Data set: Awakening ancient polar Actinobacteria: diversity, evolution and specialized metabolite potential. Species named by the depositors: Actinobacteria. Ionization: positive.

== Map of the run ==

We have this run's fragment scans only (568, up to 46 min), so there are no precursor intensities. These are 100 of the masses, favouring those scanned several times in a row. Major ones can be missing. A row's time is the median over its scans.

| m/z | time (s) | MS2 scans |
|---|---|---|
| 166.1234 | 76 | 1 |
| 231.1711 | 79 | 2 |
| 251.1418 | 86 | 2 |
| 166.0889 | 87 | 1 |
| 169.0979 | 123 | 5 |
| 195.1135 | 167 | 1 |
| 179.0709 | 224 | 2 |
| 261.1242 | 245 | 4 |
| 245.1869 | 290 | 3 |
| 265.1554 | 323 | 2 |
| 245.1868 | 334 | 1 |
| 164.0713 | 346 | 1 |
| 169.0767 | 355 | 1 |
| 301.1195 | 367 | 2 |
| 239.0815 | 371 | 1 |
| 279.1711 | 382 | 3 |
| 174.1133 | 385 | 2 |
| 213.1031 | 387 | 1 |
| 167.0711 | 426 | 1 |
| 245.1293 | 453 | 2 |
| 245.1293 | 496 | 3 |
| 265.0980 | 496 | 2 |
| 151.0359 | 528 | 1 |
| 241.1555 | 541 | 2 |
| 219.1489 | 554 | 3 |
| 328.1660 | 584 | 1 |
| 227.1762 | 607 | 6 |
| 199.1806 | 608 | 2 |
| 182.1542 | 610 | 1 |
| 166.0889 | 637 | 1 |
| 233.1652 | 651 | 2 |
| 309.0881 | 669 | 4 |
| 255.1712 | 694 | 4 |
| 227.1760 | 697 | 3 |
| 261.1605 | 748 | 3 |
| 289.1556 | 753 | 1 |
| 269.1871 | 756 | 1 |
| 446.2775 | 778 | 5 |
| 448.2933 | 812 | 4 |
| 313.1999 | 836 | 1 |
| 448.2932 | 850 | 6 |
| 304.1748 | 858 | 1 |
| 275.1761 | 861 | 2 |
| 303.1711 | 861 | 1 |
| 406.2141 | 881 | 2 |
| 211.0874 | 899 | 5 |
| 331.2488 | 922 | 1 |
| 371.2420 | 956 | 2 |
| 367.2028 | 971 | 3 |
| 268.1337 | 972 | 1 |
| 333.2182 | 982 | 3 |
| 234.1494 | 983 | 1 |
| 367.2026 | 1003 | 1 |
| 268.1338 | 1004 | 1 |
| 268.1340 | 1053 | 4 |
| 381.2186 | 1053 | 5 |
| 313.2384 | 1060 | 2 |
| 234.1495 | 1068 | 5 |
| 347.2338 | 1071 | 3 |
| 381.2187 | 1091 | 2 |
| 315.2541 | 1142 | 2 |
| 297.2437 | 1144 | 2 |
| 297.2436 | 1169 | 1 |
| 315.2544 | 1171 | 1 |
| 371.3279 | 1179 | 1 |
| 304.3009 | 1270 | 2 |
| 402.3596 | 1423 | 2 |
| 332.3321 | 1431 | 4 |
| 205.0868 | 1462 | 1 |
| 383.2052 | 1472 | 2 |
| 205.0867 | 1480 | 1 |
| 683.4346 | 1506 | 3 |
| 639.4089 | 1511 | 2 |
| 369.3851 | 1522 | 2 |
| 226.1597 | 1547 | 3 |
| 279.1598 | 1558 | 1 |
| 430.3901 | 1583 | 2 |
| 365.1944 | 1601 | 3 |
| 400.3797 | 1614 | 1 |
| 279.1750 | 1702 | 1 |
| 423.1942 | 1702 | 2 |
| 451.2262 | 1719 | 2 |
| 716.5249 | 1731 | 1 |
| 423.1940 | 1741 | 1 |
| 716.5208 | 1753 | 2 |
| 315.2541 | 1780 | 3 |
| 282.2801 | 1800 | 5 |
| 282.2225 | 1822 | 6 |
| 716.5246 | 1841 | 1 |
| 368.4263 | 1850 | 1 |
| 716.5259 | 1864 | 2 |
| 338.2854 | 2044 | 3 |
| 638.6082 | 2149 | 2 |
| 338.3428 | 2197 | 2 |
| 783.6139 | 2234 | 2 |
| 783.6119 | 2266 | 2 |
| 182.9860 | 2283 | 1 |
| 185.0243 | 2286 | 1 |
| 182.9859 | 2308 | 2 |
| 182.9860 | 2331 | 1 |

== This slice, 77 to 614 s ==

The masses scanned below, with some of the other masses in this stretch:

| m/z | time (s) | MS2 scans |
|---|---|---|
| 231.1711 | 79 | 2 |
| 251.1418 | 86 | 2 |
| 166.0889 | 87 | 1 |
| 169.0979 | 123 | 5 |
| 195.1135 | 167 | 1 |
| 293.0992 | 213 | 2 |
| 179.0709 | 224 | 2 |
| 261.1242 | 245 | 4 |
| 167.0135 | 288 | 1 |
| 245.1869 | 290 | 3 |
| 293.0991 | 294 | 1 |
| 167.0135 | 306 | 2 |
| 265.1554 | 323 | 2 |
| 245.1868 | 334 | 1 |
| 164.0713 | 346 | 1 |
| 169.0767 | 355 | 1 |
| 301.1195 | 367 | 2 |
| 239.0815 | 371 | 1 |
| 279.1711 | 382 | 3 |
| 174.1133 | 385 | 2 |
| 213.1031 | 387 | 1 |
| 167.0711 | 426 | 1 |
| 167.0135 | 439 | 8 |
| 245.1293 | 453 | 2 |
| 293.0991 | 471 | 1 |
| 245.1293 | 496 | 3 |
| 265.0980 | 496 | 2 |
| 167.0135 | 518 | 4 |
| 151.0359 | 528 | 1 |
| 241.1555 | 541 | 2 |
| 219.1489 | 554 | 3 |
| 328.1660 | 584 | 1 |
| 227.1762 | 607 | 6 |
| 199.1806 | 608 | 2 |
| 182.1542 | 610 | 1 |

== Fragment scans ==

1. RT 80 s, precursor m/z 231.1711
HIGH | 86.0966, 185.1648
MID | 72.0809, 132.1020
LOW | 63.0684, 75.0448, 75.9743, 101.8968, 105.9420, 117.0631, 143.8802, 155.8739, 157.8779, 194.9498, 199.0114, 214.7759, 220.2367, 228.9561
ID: C11H23N2O3+; most likely C11H22N2O3 as [M+H]+. No structure assigned. (p = 0.89).
Possible structures for C11H22N2O3 [M+H]+ (probability):
Valylleucine, CC(C)CC(NC(=O)C(N)C(C)C)C(=O)O (0.17)
2-(2-aminopentanoylamino)-3-methylpentanoic acid, CCCC(N)C(=O)NC(C(=O)O)C(C)CC (in silico) (0.04)
something else (0.79)
Peak formulas, by exact mass:
72.0809 C4H10N+
75.0448 C3H7O2+
86.0966 C5H12N+
132.1020 C6H14NO2+ loss of C5H9NO
185.1648 C10H21N2O+ loss of CH2O2

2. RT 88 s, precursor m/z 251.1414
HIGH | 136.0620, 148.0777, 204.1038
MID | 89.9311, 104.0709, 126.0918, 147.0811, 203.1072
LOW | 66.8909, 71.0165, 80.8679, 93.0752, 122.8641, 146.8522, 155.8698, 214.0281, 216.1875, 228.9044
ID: No annotation.

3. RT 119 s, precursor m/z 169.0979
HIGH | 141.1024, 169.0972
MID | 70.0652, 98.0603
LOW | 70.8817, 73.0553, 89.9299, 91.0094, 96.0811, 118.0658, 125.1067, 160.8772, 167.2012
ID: Tentatively Cyclo(-Ala-Pro), CC1N=C(O)C2CCCN2C1=O (C8H12N2O2, [M+H]+). (p = 0.65).
Possible structures for C8H12N2O2 [M+H]+ (probability):
Cyclo(-Ala-Pro), CC1N=C(O)C2CCCN2C1=O (0.65)
CC1C(=O)NC(=O)C2CCCN12 (0.03)
something else (0.32)
Peak formulas, by exact mass:
70.0652 C4H8N+ loss of C4H5NO2
96.0811 C6H10N+ loss of C2H3NO2
98.0603 C5H8NO+ loss of C3H5NO
125.1067 C7H13N2+ loss of CO2
141.1024 C7H13N2O+ loss of CO
169.0972 C8H13N2O2+ precursor

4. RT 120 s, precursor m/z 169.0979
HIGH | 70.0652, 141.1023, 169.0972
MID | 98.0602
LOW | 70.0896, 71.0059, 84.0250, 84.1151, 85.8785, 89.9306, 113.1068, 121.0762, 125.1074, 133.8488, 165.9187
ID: Tentatively Cyclo(-Ala-Pro), CC1N=C(O)C2CCCN2C1=O (C8H12N2O2, [M+H]+). (p = 0.66).
Possible structures for C8H12N2O2 [M+H]+ (probability):
Cyclo(-Ala-Pro), CC1N=C(O)C2CCCN2C1=O (0.66)
CC1C(=O)NC(=O)C2CCCN12 (0.03)
something else (0.31)
Peak formulas, by exact mass:
70.0652 C4H8N+ loss of C4H5NO2
98.0602 C5H8NO+ loss of C3H5NO
113.1068 C6H13N2+ loss of C2O2
121.0762 C7H9N2+ loss of CH4O2
125.1074 C7H13N2+ loss of CO2
141.1023 C7H13N2O+ loss of CO
169.0972 C8H13N2O2+ precursor

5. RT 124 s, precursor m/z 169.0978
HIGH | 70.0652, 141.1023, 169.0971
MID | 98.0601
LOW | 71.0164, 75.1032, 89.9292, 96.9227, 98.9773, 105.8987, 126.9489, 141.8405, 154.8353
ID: Tentatively Cyclo(-Ala-Pro), CC1N=C(O)C2CCCN2C1=O (C8H12N2O2, [M+H]+). (p = 0.62). Class: Carboxylic acids and derivatives. A better scan would help confirm this.
Possible structures for C8H12N2O2 [M+H]+ (probability):
Cyclo(-Ala-Pro), CC1N=C(O)C2CCCN2C1=O (0.62)
CC1C(=O)NC(=O)C2CCCN12 (0.03)
something else (0.35)
Peak formulas, by exact mass:
70.0652 C4H8N+ loss of C4H5NO2
98.0601 C5H8NO+ loss of C3H5NO
141.1023 C7H13N2O+ loss of CO
169.0971 C8H13N2O2+ precursor

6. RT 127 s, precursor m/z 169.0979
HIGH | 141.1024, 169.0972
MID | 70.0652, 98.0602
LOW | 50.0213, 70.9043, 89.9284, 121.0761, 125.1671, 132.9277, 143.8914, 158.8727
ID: C8H13N2O2+; most likely C8H12N2O2 as [M+H]+. No structure assigned. (p = 0.85).
Possible structures for C8H12N2O2 [M+H]+ (probability):
Cyclo(-Ala-Pro), CC1N=C(O)C2CCCN2C1=O (0.43)
something else (0.57)
Peak formulas, by exact mass:
70.0652 C4H8N+ loss of C4H5NO2
98.0602 C5H8NO+ loss of C3H5NO
121.0761 C7H9N2+ loss of CH4O2
141.1024 C7H13N2O+ loss of CO
169.0972 C8H13N2O2+ precursor

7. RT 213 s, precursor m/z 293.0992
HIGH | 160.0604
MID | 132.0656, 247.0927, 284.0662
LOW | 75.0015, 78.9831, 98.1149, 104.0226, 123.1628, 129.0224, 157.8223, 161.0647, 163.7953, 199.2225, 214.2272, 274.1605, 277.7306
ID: Tentative composition C10H17N2O8+. The call may need more than this one scan. (p = 0.64).
Possible structures for C10H16N2O8 [M+H]+ (probability):
EDTA, O=C(O)CN(CCN(CC(=O)O)CC(=O)O)CC(=O)O (0.42)
something else (0.58)
Peak formulas, by exact mass:
132.0656 C5H10NO3+
160.0604 C6H10NO4+
247.0927 C9H15N2O6+ loss of CH2O2

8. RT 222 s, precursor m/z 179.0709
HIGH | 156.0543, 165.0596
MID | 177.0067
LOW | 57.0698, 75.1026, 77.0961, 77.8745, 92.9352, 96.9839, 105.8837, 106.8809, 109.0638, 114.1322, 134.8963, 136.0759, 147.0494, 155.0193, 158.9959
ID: Tentative composition C10H11O3+. The call may need more than this one scan. Much of the strong signal is not assigned to this ion.

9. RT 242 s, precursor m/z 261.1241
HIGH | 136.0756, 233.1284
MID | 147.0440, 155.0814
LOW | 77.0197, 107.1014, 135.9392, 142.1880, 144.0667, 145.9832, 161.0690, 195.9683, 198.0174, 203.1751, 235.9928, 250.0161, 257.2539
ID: C14H17N2O3+; most likely C14H16N2O3 as [M+H]+. No structure assigned. A better scan would help confirm this. (p = 0.84).
Possible structures for C14H16N2O3 [M+H]+ (probability):
cyclo(tyrosyl-prolyl), O=C1NC(Cc2ccc(O)cc2)C(=O)N2CCCC12 (0.23)
something else (0.77)
Peak formulas, by exact mass:
136.0756 C8H10NO+
144.0667 C6H10NO3+
147.0440 C9H7O2+
155.0814 C7H11N2O2+
233.1284 C13H17N2O2+ loss of CO

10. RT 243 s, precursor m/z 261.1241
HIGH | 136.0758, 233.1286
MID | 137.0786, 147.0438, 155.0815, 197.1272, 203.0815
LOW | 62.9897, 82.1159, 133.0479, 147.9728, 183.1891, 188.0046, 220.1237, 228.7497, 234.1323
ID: Likely cyclo(tyrosyl-prolyl), O=C1NC(Cc2ccc(O)cc2)C(=O)N2CCCC12 or a close isomer (C14H16N2O3, [M+H]+). (p = 0.78). Class: Carboxylic acids and derivatives.
Peak formulas, by exact mass:
136.0758 C8H10NO+
147.0438 C9H7O2+
155.0815 C7H11N2O2+
203.0815 C11H11N2O2+ loss of C3H6O
233.1286 C13H17N2O2+ loss of CO

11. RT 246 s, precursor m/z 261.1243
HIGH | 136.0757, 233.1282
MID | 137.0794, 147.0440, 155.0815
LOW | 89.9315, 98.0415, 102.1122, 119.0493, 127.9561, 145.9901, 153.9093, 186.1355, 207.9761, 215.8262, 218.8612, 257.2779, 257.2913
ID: Likely cyclo(tyrosyl-prolyl), O=C1NC(Cc2ccc(O)cc2)C(=O)N2CCCC12 or a close isomer (C14H16N2O3, [M+H]+). A better scan would help confirm this. (p = 0.80).
Peak formulas, by exact mass:
119.0493 C8H7O+
136.0757 C8H10NO+
147.0440 C9H7O2+
155.0815 C7H11N2O2+
233.1282 C13H17N2O2+ loss of CO

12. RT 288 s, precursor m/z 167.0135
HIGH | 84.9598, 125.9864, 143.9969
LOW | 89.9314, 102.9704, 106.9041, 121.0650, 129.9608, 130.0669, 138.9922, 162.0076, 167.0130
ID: Likely inorganic or metal-containing ion. (p = 0.80)

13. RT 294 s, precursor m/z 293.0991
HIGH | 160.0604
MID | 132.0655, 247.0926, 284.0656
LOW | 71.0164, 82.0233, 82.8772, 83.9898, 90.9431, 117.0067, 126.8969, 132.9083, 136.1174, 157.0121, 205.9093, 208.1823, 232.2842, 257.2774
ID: Tentative composition C10H17N2O8+. The call may need more than this one scan. (p = 0.64).
Possible structures for C10H16N2O8 [M+H]+ (probability):
EDTA, O=C(O)CN(CCN(CC(=O)O)CC(=O)O)CC(=O)O (0.42)
something else (0.58)
Peak formulas, by exact mass:
132.0655 C5H10NO3+
160.0604 C6H10NO4+
247.0926 C9H15N2O6+ loss of CH2O2

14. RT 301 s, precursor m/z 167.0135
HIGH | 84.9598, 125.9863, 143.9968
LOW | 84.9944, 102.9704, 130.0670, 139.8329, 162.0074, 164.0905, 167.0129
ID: Likely inorganic or metal-containing ion. (p = 0.80)

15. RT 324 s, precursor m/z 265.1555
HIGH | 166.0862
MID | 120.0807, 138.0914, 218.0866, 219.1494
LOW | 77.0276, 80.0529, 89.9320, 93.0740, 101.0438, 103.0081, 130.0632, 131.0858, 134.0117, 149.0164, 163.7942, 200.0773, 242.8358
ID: C14H21N2O3+; most likely C14H20N2O3 as [M+H]+. No structure assigned. (p = 0.86).
Peak formulas, by exact mass:
120.0807 C8H10N+
138.0914 C8H12NO+
166.0862 C9H12NO2+ loss of C5H9NO
219.1494 C13H19N2O+ loss of CH2O2

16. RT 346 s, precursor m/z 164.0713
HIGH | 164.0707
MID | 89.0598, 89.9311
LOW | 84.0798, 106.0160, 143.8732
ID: Tentative composition C9H10NO2+.

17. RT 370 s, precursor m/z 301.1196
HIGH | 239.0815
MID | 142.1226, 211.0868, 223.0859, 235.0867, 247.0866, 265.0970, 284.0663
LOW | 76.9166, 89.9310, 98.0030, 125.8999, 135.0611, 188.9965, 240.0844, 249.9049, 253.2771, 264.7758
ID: Tentatively 3,4,5-trihydroxy-1-(9H-pyrido[3,4-b]indol-1-yl)pentan-1-one, O=C(CC(O)C(O)CO)c1nccc2c1[nH]c1ccccc12 (C16H16N2O4, [M+H]+). (p = 0.53).
Possible structures for C16H16N2O4 [M+H]+ (probability):
3,4,5-trihydroxy-1-(9H-pyrido[3,4-b]indol-1-yl)pentan-1-one, O=C(CC(O)C(O)CO)c1nccc2c1[nH]c1ccccc12 (0.53)
3,4,5-trihydroxy-2-(9H-pyrido[3,4-b]indol-1-yl)pentanal, O=CC(c1nccc2c1[nH]c1ccccc12)C(O)C(O)CO (0.08)
something else (0.39)
Peak formulas, by exact mass:
211.0868 C13H11N2O+ loss of C3H6O3
235.0867 C15H11N2O+
239.0815 C14H11N2O2+ loss of C2H6O2
247.0866 C16H11N2O+ loss of 3 H2O
265.0970 C16H13N2O2+ loss of 2 H2O

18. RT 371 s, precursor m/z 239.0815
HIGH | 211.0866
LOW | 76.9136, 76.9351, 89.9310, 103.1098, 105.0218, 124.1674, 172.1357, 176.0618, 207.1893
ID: Candidate ion formulas, none certain: C14H11N2O2+, score 0.36. Losses from the precursor: CO to 211.0866.

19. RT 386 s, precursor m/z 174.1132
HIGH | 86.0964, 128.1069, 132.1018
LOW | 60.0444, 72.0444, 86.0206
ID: Tentatively N-acetyl-l-leucine, CC(=O)NC(CC(C)C)C(=O)O or a related isomer (C8H15NO3, [M+H]+). (p = 0.63).
Peak formulas, by exact mass:
86.0964 C5H12N+ loss of C3H4O3
128.1069 C7H14NO+ loss of CH2O2
132.1018 C6H14NO2+ loss of C2H2O

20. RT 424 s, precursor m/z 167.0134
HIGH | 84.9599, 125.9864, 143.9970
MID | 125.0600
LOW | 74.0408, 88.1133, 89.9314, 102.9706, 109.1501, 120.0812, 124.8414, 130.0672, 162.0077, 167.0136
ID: Likely inorganic or metal-containing ion. (p = 0.80)

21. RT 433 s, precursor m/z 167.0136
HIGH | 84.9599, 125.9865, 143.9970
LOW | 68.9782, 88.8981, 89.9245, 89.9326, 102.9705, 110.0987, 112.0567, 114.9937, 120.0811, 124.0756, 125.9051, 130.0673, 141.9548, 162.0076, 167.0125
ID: Likely inorganic or metal-containing ion. (p = 0.80)

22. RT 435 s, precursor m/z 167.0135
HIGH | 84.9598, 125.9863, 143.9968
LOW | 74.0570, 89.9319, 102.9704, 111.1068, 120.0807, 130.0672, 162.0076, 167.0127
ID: Likely inorganic or metal-containing ion. (p = 0.80)

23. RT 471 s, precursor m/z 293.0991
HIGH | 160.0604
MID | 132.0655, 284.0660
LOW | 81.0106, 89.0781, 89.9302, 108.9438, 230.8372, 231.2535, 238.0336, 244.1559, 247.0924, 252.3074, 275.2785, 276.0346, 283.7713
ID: Tentative composition C10H17N2O8+. The call may need more than this one scan. (p = 0.69).
Possible structures for C10H16N2O8 [M+H]+ (probability):
EDTA, O=C(O)CN(CCN(CC(=O)O)CC(=O)O)CC(=O)O (0.48)
something else (0.52)
Peak formulas, by exact mass:
132.0655 C5H10NO3+
160.0604 C6H10NO4+
247.0924 C9H15N2O6+ loss of CH2O2

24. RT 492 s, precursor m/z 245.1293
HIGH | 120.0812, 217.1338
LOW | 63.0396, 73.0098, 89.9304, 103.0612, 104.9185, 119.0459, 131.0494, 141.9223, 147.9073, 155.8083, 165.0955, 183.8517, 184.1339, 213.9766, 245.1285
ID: Ion formula C14H17N2O2+; adduct and structure open. A better scan would help confirm this. (p = 0.97).
Peak formulas, by exact mass:
120.0812 C8H10N+
131.0494 C9H7O+
217.1338 C13H17N2O+ loss of CO
245.1285 C14H17N2O2+ precursor

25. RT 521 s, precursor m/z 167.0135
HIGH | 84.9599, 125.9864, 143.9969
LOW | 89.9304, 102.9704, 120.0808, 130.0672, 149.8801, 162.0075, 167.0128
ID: Likely inorganic or metal-containing ion. (p = 0.80)

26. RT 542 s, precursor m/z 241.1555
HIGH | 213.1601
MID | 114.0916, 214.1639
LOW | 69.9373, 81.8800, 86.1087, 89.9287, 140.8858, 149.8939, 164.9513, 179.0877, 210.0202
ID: Candidate ion formulas, none certain: C12H21N2O3+, score 0.41. Losses from the precursor: CO to 213.1601.

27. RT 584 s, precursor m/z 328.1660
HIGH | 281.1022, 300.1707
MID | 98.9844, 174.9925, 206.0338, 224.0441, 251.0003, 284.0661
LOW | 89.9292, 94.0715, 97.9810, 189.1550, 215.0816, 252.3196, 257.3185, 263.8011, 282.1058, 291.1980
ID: Tentative composition C18H22N3O3+.

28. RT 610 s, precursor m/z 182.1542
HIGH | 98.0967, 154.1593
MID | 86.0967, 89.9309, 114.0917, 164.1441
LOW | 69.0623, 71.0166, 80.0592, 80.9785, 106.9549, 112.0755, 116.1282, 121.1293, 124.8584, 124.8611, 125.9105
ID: C11H20NO+; most likely C11H19NO as [M+H]+. No structure assigned. (p = 0.79).
Peak formulas, by exact mass:
86.0967 C5H12N+ loss of C6H8O
98.0967 C6H12N+ loss of C5H8O
112.0755 C6H10NO+ loss of C5H10
114.0917 C6H12NO+ loss of C5H8
154.1593 C10H20N+ loss of CO
164.1441 C11H18N+ loss of H2O

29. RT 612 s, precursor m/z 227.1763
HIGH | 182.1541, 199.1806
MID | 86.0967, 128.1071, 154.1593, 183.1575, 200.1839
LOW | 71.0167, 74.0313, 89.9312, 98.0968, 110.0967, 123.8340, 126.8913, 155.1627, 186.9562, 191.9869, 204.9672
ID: C12H23N2O2+; most likely C12H22N2O2 as [M+H]+. No structure assigned. (p = 0.98).
Possible structures for C12H22N2O2 [M+H]+ (probability):
Cyclo(L-leucyl-leucyl), CC(C)CC1NC(=O)C(CC(C)C)NC1=O (0.28)
Cyclo-(Leu-Ile), CCC(C)C1N=C(O)C(CC(C)C)N=C1O (0.14)
cyclo(L-isoleucyl-isoleucyl), CCC(C)C1NC(=O)C(C(C)CC)NC1=O (0.07)
something else (0.51)
Peak formulas, by exact mass:
86.0967 C5H12N+
128.1071 C7H14NO+ loss of C5H9NO
154.1593 C10H20N+ loss of C2H3NO2
182.1541 C11H20NO+ loss of CH3NO
199.1806 C11H23N2O+ loss of CO

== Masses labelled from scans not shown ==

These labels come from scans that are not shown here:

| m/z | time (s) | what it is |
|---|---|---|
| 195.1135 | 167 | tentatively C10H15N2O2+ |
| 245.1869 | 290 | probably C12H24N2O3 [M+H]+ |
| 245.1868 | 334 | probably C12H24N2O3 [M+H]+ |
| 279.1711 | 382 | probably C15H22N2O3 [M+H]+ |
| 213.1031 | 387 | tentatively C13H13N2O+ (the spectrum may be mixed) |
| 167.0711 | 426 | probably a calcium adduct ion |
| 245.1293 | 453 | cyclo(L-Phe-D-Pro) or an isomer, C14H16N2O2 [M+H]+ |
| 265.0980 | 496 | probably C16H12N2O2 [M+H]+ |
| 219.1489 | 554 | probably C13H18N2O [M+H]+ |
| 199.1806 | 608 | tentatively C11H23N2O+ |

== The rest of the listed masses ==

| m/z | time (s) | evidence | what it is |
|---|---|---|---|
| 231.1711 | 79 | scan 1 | probably C11H22N2O3 [M+H]+ |
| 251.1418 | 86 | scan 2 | not assigned |
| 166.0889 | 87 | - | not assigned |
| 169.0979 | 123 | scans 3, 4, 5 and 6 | tentatively Cyclo(-Ala-Pro), C8H12N2O2 [M+H]+ |
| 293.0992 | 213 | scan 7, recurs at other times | tentatively C10H17N2O8+ (perhaps background, or a peak's tail) |
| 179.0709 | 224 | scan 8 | tentatively C10H11O3+ (the spectrum may be mixed) |
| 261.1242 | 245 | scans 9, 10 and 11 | likely cyclo(tyrosyl-prolyl) or an isomer, C14H16N2O3 [M+H]+ |
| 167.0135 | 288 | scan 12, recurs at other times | probably an inorganic or metal-containing ion (perhaps background, or a peak's tail) |
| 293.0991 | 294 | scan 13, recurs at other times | tentatively C10H17N2O8+ (perhaps background, or a peak's tail) |
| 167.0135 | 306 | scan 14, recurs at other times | probably an inorganic or metal-containing ion (perhaps background, or a peak's tail) |
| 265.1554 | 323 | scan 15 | probably C14H20N2O3 [M+H]+ |
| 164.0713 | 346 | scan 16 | tentatively C9H10NO2+ |
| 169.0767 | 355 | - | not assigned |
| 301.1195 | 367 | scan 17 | tentatively 3,4,5-trihydroxy-1-(9H-pyrido[3,4-b]indol-1-yl)pentan-1-one, C16H16N2O4 [M+H]+ |
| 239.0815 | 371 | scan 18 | not assigned |
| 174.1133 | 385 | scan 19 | tentatively N-acetyl-l-leucine or an isomer, C8H15NO3 [M+H]+ |
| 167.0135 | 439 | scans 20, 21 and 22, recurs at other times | probably an inorganic or metal-containing ion (perhaps background, or a peak's tail) |
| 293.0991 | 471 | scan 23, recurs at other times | tentatively C10H17N2O8+ (perhaps background, or a peak's tail) |
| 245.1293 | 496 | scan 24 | probably C14H17N2O2+ |
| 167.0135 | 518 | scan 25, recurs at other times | probably an inorganic or metal-containing ion (perhaps background, or a peak's tail) |
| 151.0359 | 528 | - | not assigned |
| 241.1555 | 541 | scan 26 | not assigned |
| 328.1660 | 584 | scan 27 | tentatively C18H22N3O3+ |
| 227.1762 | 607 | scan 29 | probably C12H22N2O2 [M+H]+ |
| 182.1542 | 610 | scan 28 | probably C11H19NO [M+H]+ |